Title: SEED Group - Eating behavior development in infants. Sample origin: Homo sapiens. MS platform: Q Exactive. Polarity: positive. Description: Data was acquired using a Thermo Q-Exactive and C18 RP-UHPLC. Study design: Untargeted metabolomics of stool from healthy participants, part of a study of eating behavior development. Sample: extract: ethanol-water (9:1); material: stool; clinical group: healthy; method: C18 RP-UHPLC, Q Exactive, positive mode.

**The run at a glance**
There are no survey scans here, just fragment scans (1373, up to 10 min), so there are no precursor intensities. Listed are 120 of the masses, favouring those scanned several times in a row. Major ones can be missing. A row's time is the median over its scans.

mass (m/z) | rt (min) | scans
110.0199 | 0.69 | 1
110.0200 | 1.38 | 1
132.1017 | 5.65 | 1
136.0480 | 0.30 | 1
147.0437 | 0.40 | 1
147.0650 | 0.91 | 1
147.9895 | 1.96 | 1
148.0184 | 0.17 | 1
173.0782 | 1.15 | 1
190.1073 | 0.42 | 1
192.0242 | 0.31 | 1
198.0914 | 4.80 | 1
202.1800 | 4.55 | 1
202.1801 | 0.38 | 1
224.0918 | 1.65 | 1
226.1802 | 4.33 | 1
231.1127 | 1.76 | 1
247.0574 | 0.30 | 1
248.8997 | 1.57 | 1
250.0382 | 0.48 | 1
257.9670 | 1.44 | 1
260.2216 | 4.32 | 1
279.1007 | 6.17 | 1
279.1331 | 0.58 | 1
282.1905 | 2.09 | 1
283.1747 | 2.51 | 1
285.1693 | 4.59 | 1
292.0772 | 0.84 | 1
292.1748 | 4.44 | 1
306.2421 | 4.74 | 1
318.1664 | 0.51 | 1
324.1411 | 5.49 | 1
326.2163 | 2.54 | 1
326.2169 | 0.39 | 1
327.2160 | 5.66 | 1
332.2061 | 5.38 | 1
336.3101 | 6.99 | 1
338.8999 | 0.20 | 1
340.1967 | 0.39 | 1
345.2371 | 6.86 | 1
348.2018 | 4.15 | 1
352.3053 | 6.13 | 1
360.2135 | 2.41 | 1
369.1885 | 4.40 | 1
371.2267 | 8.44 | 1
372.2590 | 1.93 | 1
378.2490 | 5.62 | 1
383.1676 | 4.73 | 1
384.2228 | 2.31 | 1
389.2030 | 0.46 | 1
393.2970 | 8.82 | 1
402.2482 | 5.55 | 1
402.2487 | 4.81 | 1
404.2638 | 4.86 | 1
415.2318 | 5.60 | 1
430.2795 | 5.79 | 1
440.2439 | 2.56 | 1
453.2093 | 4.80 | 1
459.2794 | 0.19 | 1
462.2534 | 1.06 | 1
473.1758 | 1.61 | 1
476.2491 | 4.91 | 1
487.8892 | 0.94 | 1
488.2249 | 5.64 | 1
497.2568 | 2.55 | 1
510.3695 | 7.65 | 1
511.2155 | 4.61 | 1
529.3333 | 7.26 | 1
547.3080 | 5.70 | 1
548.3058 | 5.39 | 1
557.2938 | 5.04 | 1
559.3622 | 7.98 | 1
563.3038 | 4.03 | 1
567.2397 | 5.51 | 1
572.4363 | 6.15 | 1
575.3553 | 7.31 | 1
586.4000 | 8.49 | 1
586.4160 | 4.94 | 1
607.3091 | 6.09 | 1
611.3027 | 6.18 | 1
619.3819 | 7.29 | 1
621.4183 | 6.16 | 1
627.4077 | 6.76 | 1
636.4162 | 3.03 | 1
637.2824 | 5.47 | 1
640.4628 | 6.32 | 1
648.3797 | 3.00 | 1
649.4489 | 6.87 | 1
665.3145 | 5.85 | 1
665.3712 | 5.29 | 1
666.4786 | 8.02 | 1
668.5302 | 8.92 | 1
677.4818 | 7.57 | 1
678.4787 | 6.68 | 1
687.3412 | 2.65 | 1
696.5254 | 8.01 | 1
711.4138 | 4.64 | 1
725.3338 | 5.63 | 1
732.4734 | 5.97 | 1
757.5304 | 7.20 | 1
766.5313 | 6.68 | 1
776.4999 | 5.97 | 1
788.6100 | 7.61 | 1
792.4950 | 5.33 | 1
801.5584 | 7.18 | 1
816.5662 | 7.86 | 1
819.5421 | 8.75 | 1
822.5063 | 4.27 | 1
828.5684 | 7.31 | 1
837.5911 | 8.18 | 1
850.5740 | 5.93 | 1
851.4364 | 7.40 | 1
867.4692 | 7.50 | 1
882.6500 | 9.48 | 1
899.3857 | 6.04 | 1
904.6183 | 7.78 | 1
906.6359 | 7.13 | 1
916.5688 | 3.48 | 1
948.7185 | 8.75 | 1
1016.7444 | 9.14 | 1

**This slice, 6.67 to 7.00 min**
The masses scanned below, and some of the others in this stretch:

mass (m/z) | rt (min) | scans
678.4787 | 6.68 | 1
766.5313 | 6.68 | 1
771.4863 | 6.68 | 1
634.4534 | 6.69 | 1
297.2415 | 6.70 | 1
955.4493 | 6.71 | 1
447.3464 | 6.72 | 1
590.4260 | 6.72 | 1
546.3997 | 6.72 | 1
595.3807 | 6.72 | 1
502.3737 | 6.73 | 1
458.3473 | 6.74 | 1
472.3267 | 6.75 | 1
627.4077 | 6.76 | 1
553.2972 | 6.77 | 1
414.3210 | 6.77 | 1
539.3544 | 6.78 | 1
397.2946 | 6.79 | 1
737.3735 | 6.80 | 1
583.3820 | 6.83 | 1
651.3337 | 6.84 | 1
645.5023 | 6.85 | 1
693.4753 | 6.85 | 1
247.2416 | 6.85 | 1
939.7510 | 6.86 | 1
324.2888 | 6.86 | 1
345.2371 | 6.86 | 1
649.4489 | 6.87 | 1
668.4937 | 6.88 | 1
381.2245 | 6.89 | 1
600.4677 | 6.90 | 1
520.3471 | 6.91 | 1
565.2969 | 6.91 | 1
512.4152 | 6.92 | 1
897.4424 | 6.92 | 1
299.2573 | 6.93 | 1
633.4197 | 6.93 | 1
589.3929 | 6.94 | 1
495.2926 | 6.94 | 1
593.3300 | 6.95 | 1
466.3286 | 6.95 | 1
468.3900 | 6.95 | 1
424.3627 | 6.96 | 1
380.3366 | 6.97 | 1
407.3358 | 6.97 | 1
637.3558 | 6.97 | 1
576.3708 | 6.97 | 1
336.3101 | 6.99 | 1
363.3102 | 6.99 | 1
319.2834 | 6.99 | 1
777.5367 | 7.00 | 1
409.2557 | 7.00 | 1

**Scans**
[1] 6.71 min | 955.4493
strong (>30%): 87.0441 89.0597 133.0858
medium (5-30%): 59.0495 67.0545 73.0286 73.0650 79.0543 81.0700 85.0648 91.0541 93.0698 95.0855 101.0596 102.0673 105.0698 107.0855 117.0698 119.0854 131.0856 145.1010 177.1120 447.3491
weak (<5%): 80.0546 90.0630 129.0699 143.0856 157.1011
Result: Small ions: 145.1010 C11H13+, 131.0856 C10H11+, 119.0854 C9H11+, 117.0698 C9H9+, 107.0855 C8H11+, 105.0698 C8H9+, 95.0855 C7H11+, 93.0698 C7H9+, 91.0541 C7H7+, 89.0597 C4H9O2+, 87.0441 C4H7O2+, 85.0648 C5H9O+, 81.0700 C6H9+, 79.0543 C6H7+, 73.0650 C4H9O+, 73.0286 C3H5O2+, 67.0545 C5H7+, 59.0495 C3H7O+. Commonly read as 89.0597 (polyethylene glycol unit), though other structures fit. No formula scored well. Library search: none.

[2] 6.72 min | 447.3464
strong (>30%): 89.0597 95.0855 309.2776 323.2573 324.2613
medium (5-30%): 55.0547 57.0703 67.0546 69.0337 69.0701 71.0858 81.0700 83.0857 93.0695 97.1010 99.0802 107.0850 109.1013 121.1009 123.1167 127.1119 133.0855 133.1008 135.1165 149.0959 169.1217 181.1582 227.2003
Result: Ion formula probably C28H47O4+. Confidence 0.80.
Peaks:
55.0547: C4H7+
57.0703: C4H9+
67.0546: C5H7+
69.0337: C4H5O+
69.0701: C5H9+
71.0858: C5H11+
81.0700: C6H9+
83.0857: C6H11+
93.0695: C7H9+
95.0855: C7H11+
97.1010: C7H13+
99.0802: C6H11O+
107.0850: C8H11+
109.1013: C8H13+
121.1009: C9H13+
123.1167: C9H15+
127.1119: C8H15O+
135.1165: C10H15+
149.0959: C10H13O+
169.1217: C10H17O2+
181.1582: C12H21O+
227.2003: C14H27O2+
309.2776: C20H37O2+ (C8H10O2 lost)
323.2573: C20H35O3+ (C8H12O lost)
Chance of each structure for C28H46O4 [M+H]+:
CCC=CCC=CCC=CCC=CCCC(=O)OC(CCCCC)CCCCCC(=O)O 8%
CCCCCC=CCC=CCC=CCC=CCCCC(=O)OC(CCCCC)CC(=O)O 7%
not listed 85%

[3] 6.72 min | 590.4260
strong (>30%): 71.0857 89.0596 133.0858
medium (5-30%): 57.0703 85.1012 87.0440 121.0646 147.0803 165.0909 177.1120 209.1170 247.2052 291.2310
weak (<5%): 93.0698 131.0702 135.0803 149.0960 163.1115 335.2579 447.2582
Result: Tentatively CCCCCCCCCc1ccc(OCCOCCOCCOCCOCCOCCOCCOCCO)cc1 or a related isomer (C31H56O9, [M+NH4]+). Confidence 0.52. Class: Phenol ethers.
Peaks:
57.0703: C4H9+
71.0857: C5H11+
85.1012: C6H13+
87.0440: C4H7O2+
121.0646: C8H9O+
131.0702: C6H11O3+
147.0803: C10H11O+
149.0960: C10H13O+
165.0909: C10H13O2+
209.1170: C12H17O3+
247.2052: C17H27O+
291.2310: C19H31O2+
Chance of each structure for C31H56O9 [M+NH4]+:
CCCCCCCCCc1ccc(OCCOCCOCCOCCOCCOCCOCCOCCO)cc1 30%
CCCCCCC(C)(C)c1ccc(OCCOCCOCCOCCOCCOCCOCCOCCO)cc1 20%
not listed 50%

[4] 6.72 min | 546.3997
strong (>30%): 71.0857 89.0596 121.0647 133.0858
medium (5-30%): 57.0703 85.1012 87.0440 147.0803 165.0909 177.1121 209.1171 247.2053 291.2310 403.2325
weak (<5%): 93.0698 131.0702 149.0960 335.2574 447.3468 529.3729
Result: Tentatively CCCCCCCCCc1ccc(OCCOCCOCCOCCOCCOCCOCCO)cc1 or a related isomer (C29H52O8, [M+NH4]+). Confidence 0.52. Class: Benzene and substituted derivatives.
Peaks:
57.0703: C4H9+
71.0857: C5H11+
85.1012: C6H13+
87.0440: C4H7O2+
93.0698: C7H9+
121.0647: C8H9O+
147.0803: C10H11O+
165.0909: C10H13O2+
209.1171: C12H17O3+
247.2053: C17H27O+
291.2310: C19H31O2+
403.2325: C20H35O8+ (C9H21N lost)
529.3729: C29H53O8+ (NH3 lost)
Chance of each structure for C29H52O8 [M+NH4]+:
CCCCCCCCCc1ccc(OCCOCCOCCOCCOCCOCCOCCO)cc1 22%
CCCCCCC(C)(C)c1ccc(OCCOCCOCCOCCOCCOCCOCCO)cc1 18%
not listed 60%

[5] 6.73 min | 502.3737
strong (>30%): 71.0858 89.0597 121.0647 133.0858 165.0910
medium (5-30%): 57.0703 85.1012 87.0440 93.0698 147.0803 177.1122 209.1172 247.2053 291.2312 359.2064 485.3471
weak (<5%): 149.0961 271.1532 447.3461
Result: Likely formula C27H48O7 ([M+NH4]+, ion C27H52NO7+). Confidence 0.98. Class: Benzene and substituted derivatives.
Peaks:
57.0703: C4H9+
71.0858: C5H11+
85.1012: C6H13+
87.0440: C4H7O2+
93.0698: C7H9+
121.0647: C8H9O+
147.0803: C10H11O+
165.0910: C10H13O2+
209.1172: C12H17O3+
247.2053: C17H27O+
359.2064: C18H31O7+ (C9H21N lost)
485.3471: C27H49O7+ (NH3 lost)
Chance of each structure for C27H48O7 [M+NH4]+:
CCCCCCC(C)(C)c1ccc(OCCOCCOCCOCCOCCOCCO)cc1 21%
CCCCCCCCCc1ccc(OCCOCCOCCOCCOCCOCCO)cc1 14%
not listed 65%

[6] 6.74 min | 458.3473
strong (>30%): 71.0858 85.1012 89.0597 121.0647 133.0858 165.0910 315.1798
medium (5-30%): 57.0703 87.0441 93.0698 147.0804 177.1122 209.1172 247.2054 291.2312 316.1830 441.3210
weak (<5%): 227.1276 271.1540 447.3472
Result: Likely formula C25H44O6 ([M+NH4]+, ion C25H48NO6+). Confidence 0.98. Class: Benzene and substituted derivatives.
Peaks:
57.0703: C4H9+
71.0858: C5H11+
85.1012: C6H13+
87.0441: C4H7O2+
93.0698: C7H9+
121.0647: C8H9O+
147.0804: C10H11O+
165.0910: C10H13O2+
209.1172: C12H17O3+
227.1276: C12H19O4+
247.2054: C17H27O+
315.1798: C16H27O6+ (C9H21N lost)
441.3210: C25H45O6+ (NH3 lost)
Chance of each structure for C25H44O6 [M+NH4]+:
CCCCCCC(C)(C)c1ccc(OCCOCCOCCOCCOCCO)cc1 28%
CCCCCCCCCc1ccc(OCCOCCOCCOCCOCCO)cc1 14%
not listed 58%

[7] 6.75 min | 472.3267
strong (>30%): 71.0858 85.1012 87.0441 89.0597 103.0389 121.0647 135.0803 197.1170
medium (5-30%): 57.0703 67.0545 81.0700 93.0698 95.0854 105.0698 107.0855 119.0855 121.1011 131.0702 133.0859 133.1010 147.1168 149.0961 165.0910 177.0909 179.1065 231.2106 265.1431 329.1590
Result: Ion formula probably C25H46NO7+. Confidence 0.54.
Peaks:
57.0703: C4H9+
67.0545: C5H7+
71.0858: C5H11+
81.0700: C6H9+
85.1012: C6H13+
87.0441: C4H7O2+
93.0698: C7H9+
95.0854: C7H11+
103.0389: C4H7O3+
105.0698: C8H9+
107.0855: C8H11+
119.0855: C9H11+
121.0647: C8H9O+
121.1011: C9H13+
131.0702: C6H11O3+
135.0803: C9H11O+
147.1168: C11H15+
149.0961: C10H13O+
165.0910: C10H13O2+
177.0909: C11H13O2+
179.1065: C11H15O2+
197.1170: C11H17O3+
231.2106: C17H27+
329.1590: C16H25O7+ (C9H21N lost)
Chance of each structure for C25H42O7 [M+NH4]+:
CCCCCCCCCc1ccc(OCCOCCOCCOCCOCC(=O)O)cc1 22%
not listed 78%

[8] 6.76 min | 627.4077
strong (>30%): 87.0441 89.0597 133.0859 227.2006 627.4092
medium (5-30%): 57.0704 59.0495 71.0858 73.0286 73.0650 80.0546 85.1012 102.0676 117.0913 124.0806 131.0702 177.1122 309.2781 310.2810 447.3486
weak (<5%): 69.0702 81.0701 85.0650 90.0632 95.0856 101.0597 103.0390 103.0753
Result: Tentatively Tween 80, CCCCCCCCC=CCCCCCCCC(=O)OCCOCC(OCCO)C1OCC(OCCO)C1OCCO or a related isomer (C32H60O10, [M+Na]+). Confidence 0.62.
Peaks:
57.0704: C4H9+
59.0495: C3H7O+
69.0702: C5H9+
71.0858: C5H11+
73.0286: C3H5O2+
73.0650: C4H9O+
85.1012: C6H13+
87.0441: C4H7O2+
89.0597: C4H9O2+
103.0390: C4H7O3+
103.0753: C5H11O2+
117.0913: C6H13O2+
131.0702: C6H11O3+
227.2006: C14H27O2+
309.2781: C20H37O2+
627.4092: C32H60NaO10+ (precursor)

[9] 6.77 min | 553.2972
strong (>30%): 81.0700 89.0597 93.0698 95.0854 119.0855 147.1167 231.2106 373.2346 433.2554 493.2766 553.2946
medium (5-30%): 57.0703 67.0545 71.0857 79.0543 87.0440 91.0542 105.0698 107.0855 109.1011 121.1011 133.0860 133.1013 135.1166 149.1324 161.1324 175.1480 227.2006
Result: Losses from the precursor: C2H4O2 to 493.2766, C6H12O6 to 373.2346. Small ions: 161.1324 C12H17+, 149.1324 C11H17+, 147.1167 C11H15+, 135.1166 C10H15+, 121.1011 C9H13+, 119.0855 C9H11+, 109.1011 C8H13+, 107.0855 C8H11+, 105.0698 C8H9+, 95.0854 C7H11+, 93.0698 C7H9+, 91.0542 C7H7+, 89.0597 C4H9O2+, 87.0440 C4H7O2+, 81.0700 C6H9+, 79.0543 C6H7+, 71.0857 C5H11+, 67.0545 C5H7+, 57.0703 C4H9+. Commonly read as 91.0542 (benzyl or tropylium), 89.0597 (polyethylene glycol unit), though other structures fit. Tentative formulas, best first: C27H46NaO10+ 0.23. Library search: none.

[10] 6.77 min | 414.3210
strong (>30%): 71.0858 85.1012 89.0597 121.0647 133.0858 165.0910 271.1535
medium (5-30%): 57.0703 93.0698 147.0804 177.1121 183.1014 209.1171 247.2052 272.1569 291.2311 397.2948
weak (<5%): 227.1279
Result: Tentatively nonoxynol 4, CCCCCCCCCc1ccc(OCCOCCOCCOCCO)cc1 or a related isomer (C23H40O5, [M+NH4]+). Confidence 0.51.
Peaks:
57.0703: C4H9+
71.0858: C5H11+
85.1012: C6H13+
93.0698: C7H9+
121.0647: C8H9O+
147.0804: C10H11O+
165.0910: C10H13O2+
183.1014: C10H15O3+
209.1171: C12H17O3+
271.1535: C14H23O5+ (C9H21N lost)
397.2948: C23H41O5+ (NH3 lost)

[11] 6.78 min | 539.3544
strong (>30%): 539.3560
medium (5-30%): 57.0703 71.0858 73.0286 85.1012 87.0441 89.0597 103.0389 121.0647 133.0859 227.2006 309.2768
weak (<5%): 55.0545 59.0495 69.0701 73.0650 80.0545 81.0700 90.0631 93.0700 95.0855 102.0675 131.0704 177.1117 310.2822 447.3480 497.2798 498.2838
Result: Small ions: 131.0704 C6H11O3+, 103.0389 C4H7O3+, 95.0855 C7H11+, 89.0597 C4H9O2+, 87.0441 C4H7O2+, 85.1012 C6H13+, 73.0650 C4H9O+, 73.0286 C3H5O2+, 71.0858 C5H11+, 69.0701 C5H9+, 59.0495 C3H7O+, 57.0703 C4H9+, 55.0545 C4H7+. Commonly read as 89.0597 (polyethylene glycol unit), though other structures fit. Tentative formulas, best first: C30H51O8+ 0.11. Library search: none.

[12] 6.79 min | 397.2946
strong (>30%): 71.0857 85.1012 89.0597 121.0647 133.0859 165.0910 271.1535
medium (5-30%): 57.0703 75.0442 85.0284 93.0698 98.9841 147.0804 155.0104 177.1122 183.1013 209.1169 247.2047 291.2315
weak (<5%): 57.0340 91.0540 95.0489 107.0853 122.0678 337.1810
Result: Elutes with scan 10, and together they fit one molecule, C23H40O5, as [M+NH4]+ there and [M+H]+ here. That would make the ion C23H41O5+.
Peaks:
57.0703: C4H9+
71.0857: C5H11+
75.0442: C3H7O2+
85.0284: C4H5O2+
85.1012: C6H13+
93.0698: C7H9+
121.0647: C8H9O+
147.0804: C10H11O+
165.0910: C10H13O2+
183.1013: C10H15O3+
209.1169: C12H17O3+ (C11H24O2 lost)
247.2047: C17H27O+ (C6H14O4 lost)
271.1535: C14H23O5+ (C9H18 lost)
291.2315: C19H31O2+ (C4H10O3 lost)
Chance of each structure for C23H40O5 [M+H]+:
CCCCCCC(C)(C)c1ccc(OCCOCCOCCOCCO)cc1 17%
nonoxynol 4, CCCCCCCCCc1ccc(OCCOCCOCCOCCO)cc1 15%
not listed 68%

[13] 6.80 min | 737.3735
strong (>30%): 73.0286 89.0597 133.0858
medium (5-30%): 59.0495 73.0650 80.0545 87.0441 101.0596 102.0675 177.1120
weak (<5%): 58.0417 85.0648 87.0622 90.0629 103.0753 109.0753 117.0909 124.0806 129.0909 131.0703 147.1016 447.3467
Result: Tentative formulas, best first: C38H57O14+ 0.61. The first would be C38H56O14 as [M+H]+. If C38H57O14+: fragment formulas: 447.3467 C28H47O4+, 147.1016 C7H15O3+, 117.0909 C6H13O2+, 103.0753 C5H11O2+, 101.0596 C5H9O2+, 89.0597 C4H9O2+, 87.0441 C4H7O2+, 85.0648 C5H9O+, 73.0650 C4H9O+, 73.0286 C3H5O2+, 59.0495 C3H7O+. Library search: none.

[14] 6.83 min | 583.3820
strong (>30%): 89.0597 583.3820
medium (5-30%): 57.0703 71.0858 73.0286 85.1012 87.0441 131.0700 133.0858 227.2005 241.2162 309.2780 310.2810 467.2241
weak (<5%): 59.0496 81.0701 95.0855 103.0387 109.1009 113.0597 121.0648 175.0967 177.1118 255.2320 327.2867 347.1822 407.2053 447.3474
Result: Small ions: 121.0648 C8H9O+, 113.0597 C6H9O2+, 109.1009 C8H13+, 103.0387 C4H7O3+, 95.0855 C7H11+, 89.0597 C4H9O2+, 87.0441 C4H7O2+, 85.1012 C6H13+, 81.0701 C6H9+, 73.0286 C3H5O2+, 71.0858 C5H11+, 59.0496 C3H7O+, 57.0703 C4H9+. Commonly read as 89.0597 (polyethylene glycol unit), though other structures fit. Tentative formulas, best first: C32H55O9+ 0.36. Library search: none.

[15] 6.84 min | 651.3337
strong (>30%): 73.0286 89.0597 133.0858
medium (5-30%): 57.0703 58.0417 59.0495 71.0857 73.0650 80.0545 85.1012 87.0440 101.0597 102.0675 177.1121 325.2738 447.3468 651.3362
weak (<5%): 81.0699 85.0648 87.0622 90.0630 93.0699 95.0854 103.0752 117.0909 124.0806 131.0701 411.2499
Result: Ion formula probably C34H51O12+. Confidence 0.51.
Peaks:
57.0703: C4H9+
59.0495: C3H7O+
71.0857: C5H11+
73.0286: C3H5O2+
73.0650: C4H9O+
85.1012: C6H13+
87.0440: C4H7O2+
89.0597: C4H9O2+
95.0854: C7H11+
101.0597: C5H9O2+
103.0752: C5H11O2+
131.0701: C6H11O3+
325.2738: C20H37O3+
447.3468: C28H47O4+
651.3362: C34H51O12+ (precursor)

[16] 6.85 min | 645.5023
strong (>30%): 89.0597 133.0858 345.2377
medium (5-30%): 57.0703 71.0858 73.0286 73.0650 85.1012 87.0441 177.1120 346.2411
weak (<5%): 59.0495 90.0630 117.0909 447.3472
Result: Small ions: 89.0597 C4H9O2+, 87.0441 C4H7O2+, 85.1012 C6H13+, 73.0650 C4H9O+, 73.0286 C3H5O2+, 71.0858 C5H11+, 57.0703 C4H9+. Commonly read as 89.0597 (polyethylene glycol unit), though other structures fit. Tentative formulas, best first: C35H69N2O8+ 0.24. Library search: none.

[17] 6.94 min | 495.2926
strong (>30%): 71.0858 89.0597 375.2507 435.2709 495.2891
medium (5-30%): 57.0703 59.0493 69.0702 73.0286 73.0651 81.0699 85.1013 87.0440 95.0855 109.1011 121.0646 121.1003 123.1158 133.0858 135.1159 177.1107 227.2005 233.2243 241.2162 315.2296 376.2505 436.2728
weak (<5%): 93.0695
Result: Losses from the precursor: C2H4O2 to 435.2709, C6H12O6 to 315.2296. Small ions: 121.1003 C9H13+, 109.1011 C8H13+, 95.0855 C7H11+, 93.0695 C7H9+, 89.0597 C4H9O2+, 87.0440 C4H7O2+, 85.1013 C6H13+, 81.0699 C6H9+, 73.0651 C4H9O+, 73.0286 C3H5O2+, 71.0858 C5H11+, 69.0702 C5H9+, 59.0493 C3H7O+, 57.0703 C4H9+. Commonly read as 89.0597 (polyethylene glycol unit), though other structures fit. Tentative formulas, best first: C25H44NaO8+ 0.14. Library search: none.

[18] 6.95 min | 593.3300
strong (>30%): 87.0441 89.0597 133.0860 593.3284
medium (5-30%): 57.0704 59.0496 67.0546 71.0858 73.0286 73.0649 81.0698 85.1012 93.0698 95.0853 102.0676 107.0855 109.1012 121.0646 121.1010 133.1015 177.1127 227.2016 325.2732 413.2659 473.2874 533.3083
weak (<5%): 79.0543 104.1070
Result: Losses from the precursor: C2H4O2 to 533.3083, C6H12O6 to 413.2659. Tentative formulas, best first: C32H49O10+ 0.53. If C32H49O10+: fragment formulas: 533.3083 C30H45O8+, 473.2874 C28H41O6+, 325.2732 C20H37O3+, 227.2016 C14H27O2+, 121.1010 C9H13+, 121.0646 C8H9O+, 109.1012 C8H13+, 107.0855 C8H11+, 95.0853 C7H11+, 93.0698 C7H9+, 89.0597 C4H9O2+, 87.0441 C4H7O2+, 85.1012 C6H13+, 81.0698 C6H9+, 79.0543 C6H7+, 73.0649 C4H9O+, 73.0286 C3H5O2+, 71.0858 C5H11+, 67.0546 C5H7+, 59.0496 C3H7O+, 57.0704 C4H9+. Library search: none.

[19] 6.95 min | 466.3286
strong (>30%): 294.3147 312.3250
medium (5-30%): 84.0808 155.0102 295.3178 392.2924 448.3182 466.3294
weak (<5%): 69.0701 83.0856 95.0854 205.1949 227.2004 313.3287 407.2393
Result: Likely formula C23H48NO6P ([M+H]+, ion C23H49NO6P+). Confidence 0.95. Class: Glycerophospholipids.
Peaks:
84.0808: C5H10N+
155.0102: C3H8O5P+
227.2004: C14H27O2+
294.3147: C20H40N+ (C3H9O6P lost)
312.3250: C20H42NO+ (C3H7O5P lost)
392.2924: C20H43NO4P+ (C3H6O2 lost)
448.3182: C23H47NO5P+ (H2O lost)
466.3294: C23H49NO6P+ (precursor)

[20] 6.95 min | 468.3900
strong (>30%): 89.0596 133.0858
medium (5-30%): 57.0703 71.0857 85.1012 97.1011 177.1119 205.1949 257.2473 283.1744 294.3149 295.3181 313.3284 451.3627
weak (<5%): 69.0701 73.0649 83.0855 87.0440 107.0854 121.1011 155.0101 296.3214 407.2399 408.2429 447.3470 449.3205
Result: Tentatively Hexaethylene glycol monododecyl ether, CCCCCCCCCCCCOCCOCCOCCOCCOCCOCCO or a related isomer (C24H50O7, [M+NH4]+). Confidence 0.55. Class: Organooxygen compounds.
Peaks:
57.0703: C4H9+
71.0857: C5H11+
73.0649: C4H9O+
85.1012: C6H13+
97.1011: C7H13+
205.1949: C15H25+
257.2473: C16H33O2+
283.1744: C12H27O7+ (C12H27N lost)
451.3627: C24H51O7+ (NH3 lost)

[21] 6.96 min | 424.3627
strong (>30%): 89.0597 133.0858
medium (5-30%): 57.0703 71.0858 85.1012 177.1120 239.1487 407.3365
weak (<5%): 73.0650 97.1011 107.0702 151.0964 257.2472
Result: Tentatively Laureth-5, CCCCCCCCCCCCOCCOCCOCCOCCOCCO or a related isomer (C22H46O6, [M+NH4]+). Confidence 0.69. Class: Organooxygen compounds.
Peaks:
57.0703: C4H9+
71.0858: C5H11+
73.0650: C4H9O+
85.1012: C6H13+
239.1487: C10H23O6+ (C12H27N lost)
407.3365: C22H47O6+ (NH3 lost)

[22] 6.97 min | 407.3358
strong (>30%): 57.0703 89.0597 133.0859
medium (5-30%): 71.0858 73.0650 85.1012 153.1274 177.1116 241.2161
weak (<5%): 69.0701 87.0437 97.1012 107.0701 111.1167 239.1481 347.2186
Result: Appears at about the same time as scan 21, and together they fit one molecule, C22H46O6, as [M+NH4]+ there and [M+H]+ here. Level 3: C22H46O6 | [M+H]+ | Laureth-5 or isomer | CCCCCCCCCCCCOCCOCCOCCOCCOCCO Chain, branch and double-bond positions are not determined. Belongs to Organic oxygen compounds > Organooxygen compounds.
Peaks:
57.0703: C4H9+
69.0701: C5H9+
71.0858: C5H11+
73.0650: C4H9O+
85.1012: C6H13+
87.0437: C4H7O2+
97.1012: C7H13+
111.1167: C8H15+
239.1481: C10H23O6+ (C12H24 lost)

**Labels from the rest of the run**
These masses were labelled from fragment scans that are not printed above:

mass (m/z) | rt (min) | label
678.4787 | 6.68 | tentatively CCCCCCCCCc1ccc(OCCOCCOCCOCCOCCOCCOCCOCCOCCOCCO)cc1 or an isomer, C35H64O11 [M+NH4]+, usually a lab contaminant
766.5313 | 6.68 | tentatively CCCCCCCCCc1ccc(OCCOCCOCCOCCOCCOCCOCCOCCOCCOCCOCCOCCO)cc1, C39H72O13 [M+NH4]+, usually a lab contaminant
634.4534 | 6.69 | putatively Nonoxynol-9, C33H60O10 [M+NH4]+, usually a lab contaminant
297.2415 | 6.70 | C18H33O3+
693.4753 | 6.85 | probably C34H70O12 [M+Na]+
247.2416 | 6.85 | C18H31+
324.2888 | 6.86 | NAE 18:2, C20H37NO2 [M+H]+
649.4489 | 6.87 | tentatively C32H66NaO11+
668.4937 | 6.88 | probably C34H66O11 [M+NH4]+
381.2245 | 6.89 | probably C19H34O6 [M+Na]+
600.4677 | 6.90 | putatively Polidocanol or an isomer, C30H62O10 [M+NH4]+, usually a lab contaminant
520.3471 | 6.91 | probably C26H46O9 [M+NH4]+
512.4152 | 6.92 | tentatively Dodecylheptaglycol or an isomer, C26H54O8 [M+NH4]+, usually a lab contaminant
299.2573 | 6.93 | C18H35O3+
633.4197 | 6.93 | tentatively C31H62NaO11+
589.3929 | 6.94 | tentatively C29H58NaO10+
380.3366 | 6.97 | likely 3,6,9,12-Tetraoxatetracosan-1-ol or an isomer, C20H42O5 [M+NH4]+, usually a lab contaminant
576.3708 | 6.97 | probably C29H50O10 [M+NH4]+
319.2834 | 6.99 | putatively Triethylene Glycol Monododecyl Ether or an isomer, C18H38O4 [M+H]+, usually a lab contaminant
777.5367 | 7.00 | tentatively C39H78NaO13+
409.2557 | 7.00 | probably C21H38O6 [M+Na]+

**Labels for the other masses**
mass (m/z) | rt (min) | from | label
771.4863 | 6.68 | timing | probably [M+Na]+ of the molecule that gives 766.5313 (C39H72O13), usually a lab contaminant
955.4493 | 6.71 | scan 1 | not assigned
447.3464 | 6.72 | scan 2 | tentatively C28H47O4+
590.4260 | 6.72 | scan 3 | tentatively CCCCCCCCCc1ccc(OCCOCCOCCOCCOCCOCCOCCOCCO)cc1 or an isomer, C31H56O9 [M+NH4]+, usually a lab contaminant
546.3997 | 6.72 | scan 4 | tentatively CCCCCCCCCc1ccc(OCCOCCOCCOCCOCCOCCOCCO)cc1 or an isomer, C29H52O8 [M+NH4]+, usually a lab contaminant
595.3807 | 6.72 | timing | probably [M+Na]+ of the molecule that gives 590.4260 (tentatively CCCCCCCCCc1ccc(OCCOCCOCCOCCOCCOCCOCCOCCO)cc1 or an isomer), usually a lab contaminant
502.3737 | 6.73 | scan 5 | probably C27H48O7 [M+NH4]+, in a PEG-type series, so probably a contaminant
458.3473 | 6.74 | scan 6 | probably C25H44O6 [M+NH4]+, in a PEG-type series, so probably a contaminant
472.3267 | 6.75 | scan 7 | tentatively C25H46NO7+
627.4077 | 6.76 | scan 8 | tentatively Tween 80 or an isomer, C32H60O10 [M+Na]+, usually a lab contaminant
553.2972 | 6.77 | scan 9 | not assigned
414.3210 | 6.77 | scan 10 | tentatively nonoxynol 4 or an isomer, C23H40O5 [M+NH4]+, usually a lab contaminant
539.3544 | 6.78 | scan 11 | not assigned
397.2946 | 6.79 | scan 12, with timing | probably [M+H]+ of the molecule that gives 414.3210 (tentatively nonoxynol 4 or an isomer), usually a lab contaminant
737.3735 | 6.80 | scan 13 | not assigned
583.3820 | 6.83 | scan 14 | not assigned
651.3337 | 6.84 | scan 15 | tentatively C34H51O12+
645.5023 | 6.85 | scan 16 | not assigned
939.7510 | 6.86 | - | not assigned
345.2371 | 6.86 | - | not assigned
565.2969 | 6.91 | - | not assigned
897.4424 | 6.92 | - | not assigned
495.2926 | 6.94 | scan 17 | not assigned
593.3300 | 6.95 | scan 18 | not assigned
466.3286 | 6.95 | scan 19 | probably C23H48NO6P [M+H]+
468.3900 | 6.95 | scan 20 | tentatively Hexaethylene glycol monododecyl ether or an isomer, C24H50O7 [M+NH4]+, usually a lab contaminant
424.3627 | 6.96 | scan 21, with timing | probably [M+NH4]+ of the molecule that gives 407.3358 (tentatively Laureth-5 or an isomer), usually a lab contaminant
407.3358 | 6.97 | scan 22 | tentatively Laureth-5 or an isomer, C22H46O6 [M+H]+, usually a lab contaminant
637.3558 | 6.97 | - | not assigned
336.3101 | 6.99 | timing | probably [M+NH4]+ of the molecule that gives 319.2834 (putatively Triethylene Glycol Monododecyl Ether or an isomer), usually a lab contaminant
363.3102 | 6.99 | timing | probably [M+H]+ of the molecule that gives 380.3366 (likely 3,6,9,12-Tetraoxatetracosan-1-ol or an isomer), usually a lab contaminant

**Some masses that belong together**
- At 6.68 min, 2 masses probably come from one molecule, tentatively CCCCCCCCCc1ccc(OCCOCCOCCOCCOCCOCCOCCOCCOCCOCCOCCOCCO)cc1 (C39H72O13), usually a lab contaminant: 766.5313 [M+NH4]+ and 771.4863 [M+Na]+.
- At 6.72 min, 2 masses probably come from one molecule, tentatively CCCCCCCCCc1ccc(OCCOCCOCCOCCOCCOCCOCCOCCO)cc1 or an isomer (C31H56O9), usually a lab contaminant: 590.4260 [M+NH4]+ and 595.3807 [M+Na]+.
- At 6.77 min, 2 masses probably come from one molecule, tentatively nonoxynol 4 or an isomer (C23H40O5), usually a lab contaminant: 414.3210 [M+NH4]+ and 397.2946 [M+H]+.
- At 6.97 min, 2 masses probably come from one molecule, likely 3,6,9,12-Tetraoxatetracosan-1-ol or an isomer (C20H42O5), usually a lab contaminant: 380.3366 [M+NH4]+ and 363.3102 [M+H]+.
- At 6.97 min, 2 masses probably come from one molecule, tentatively Laureth-5 or an isomer (C22H46O6), usually a lab contaminant: 407.3358 [M+H]+ and 424.3627 [M+NH4]+.
- At 6.99 min, 2 masses probably come from one molecule, putatively Triethylene Glycol Monododecyl Ether or an isomer (C18H38O4), usually a lab contaminant: 319.2834 [M+H]+ and 336.3101 [M+NH4]+.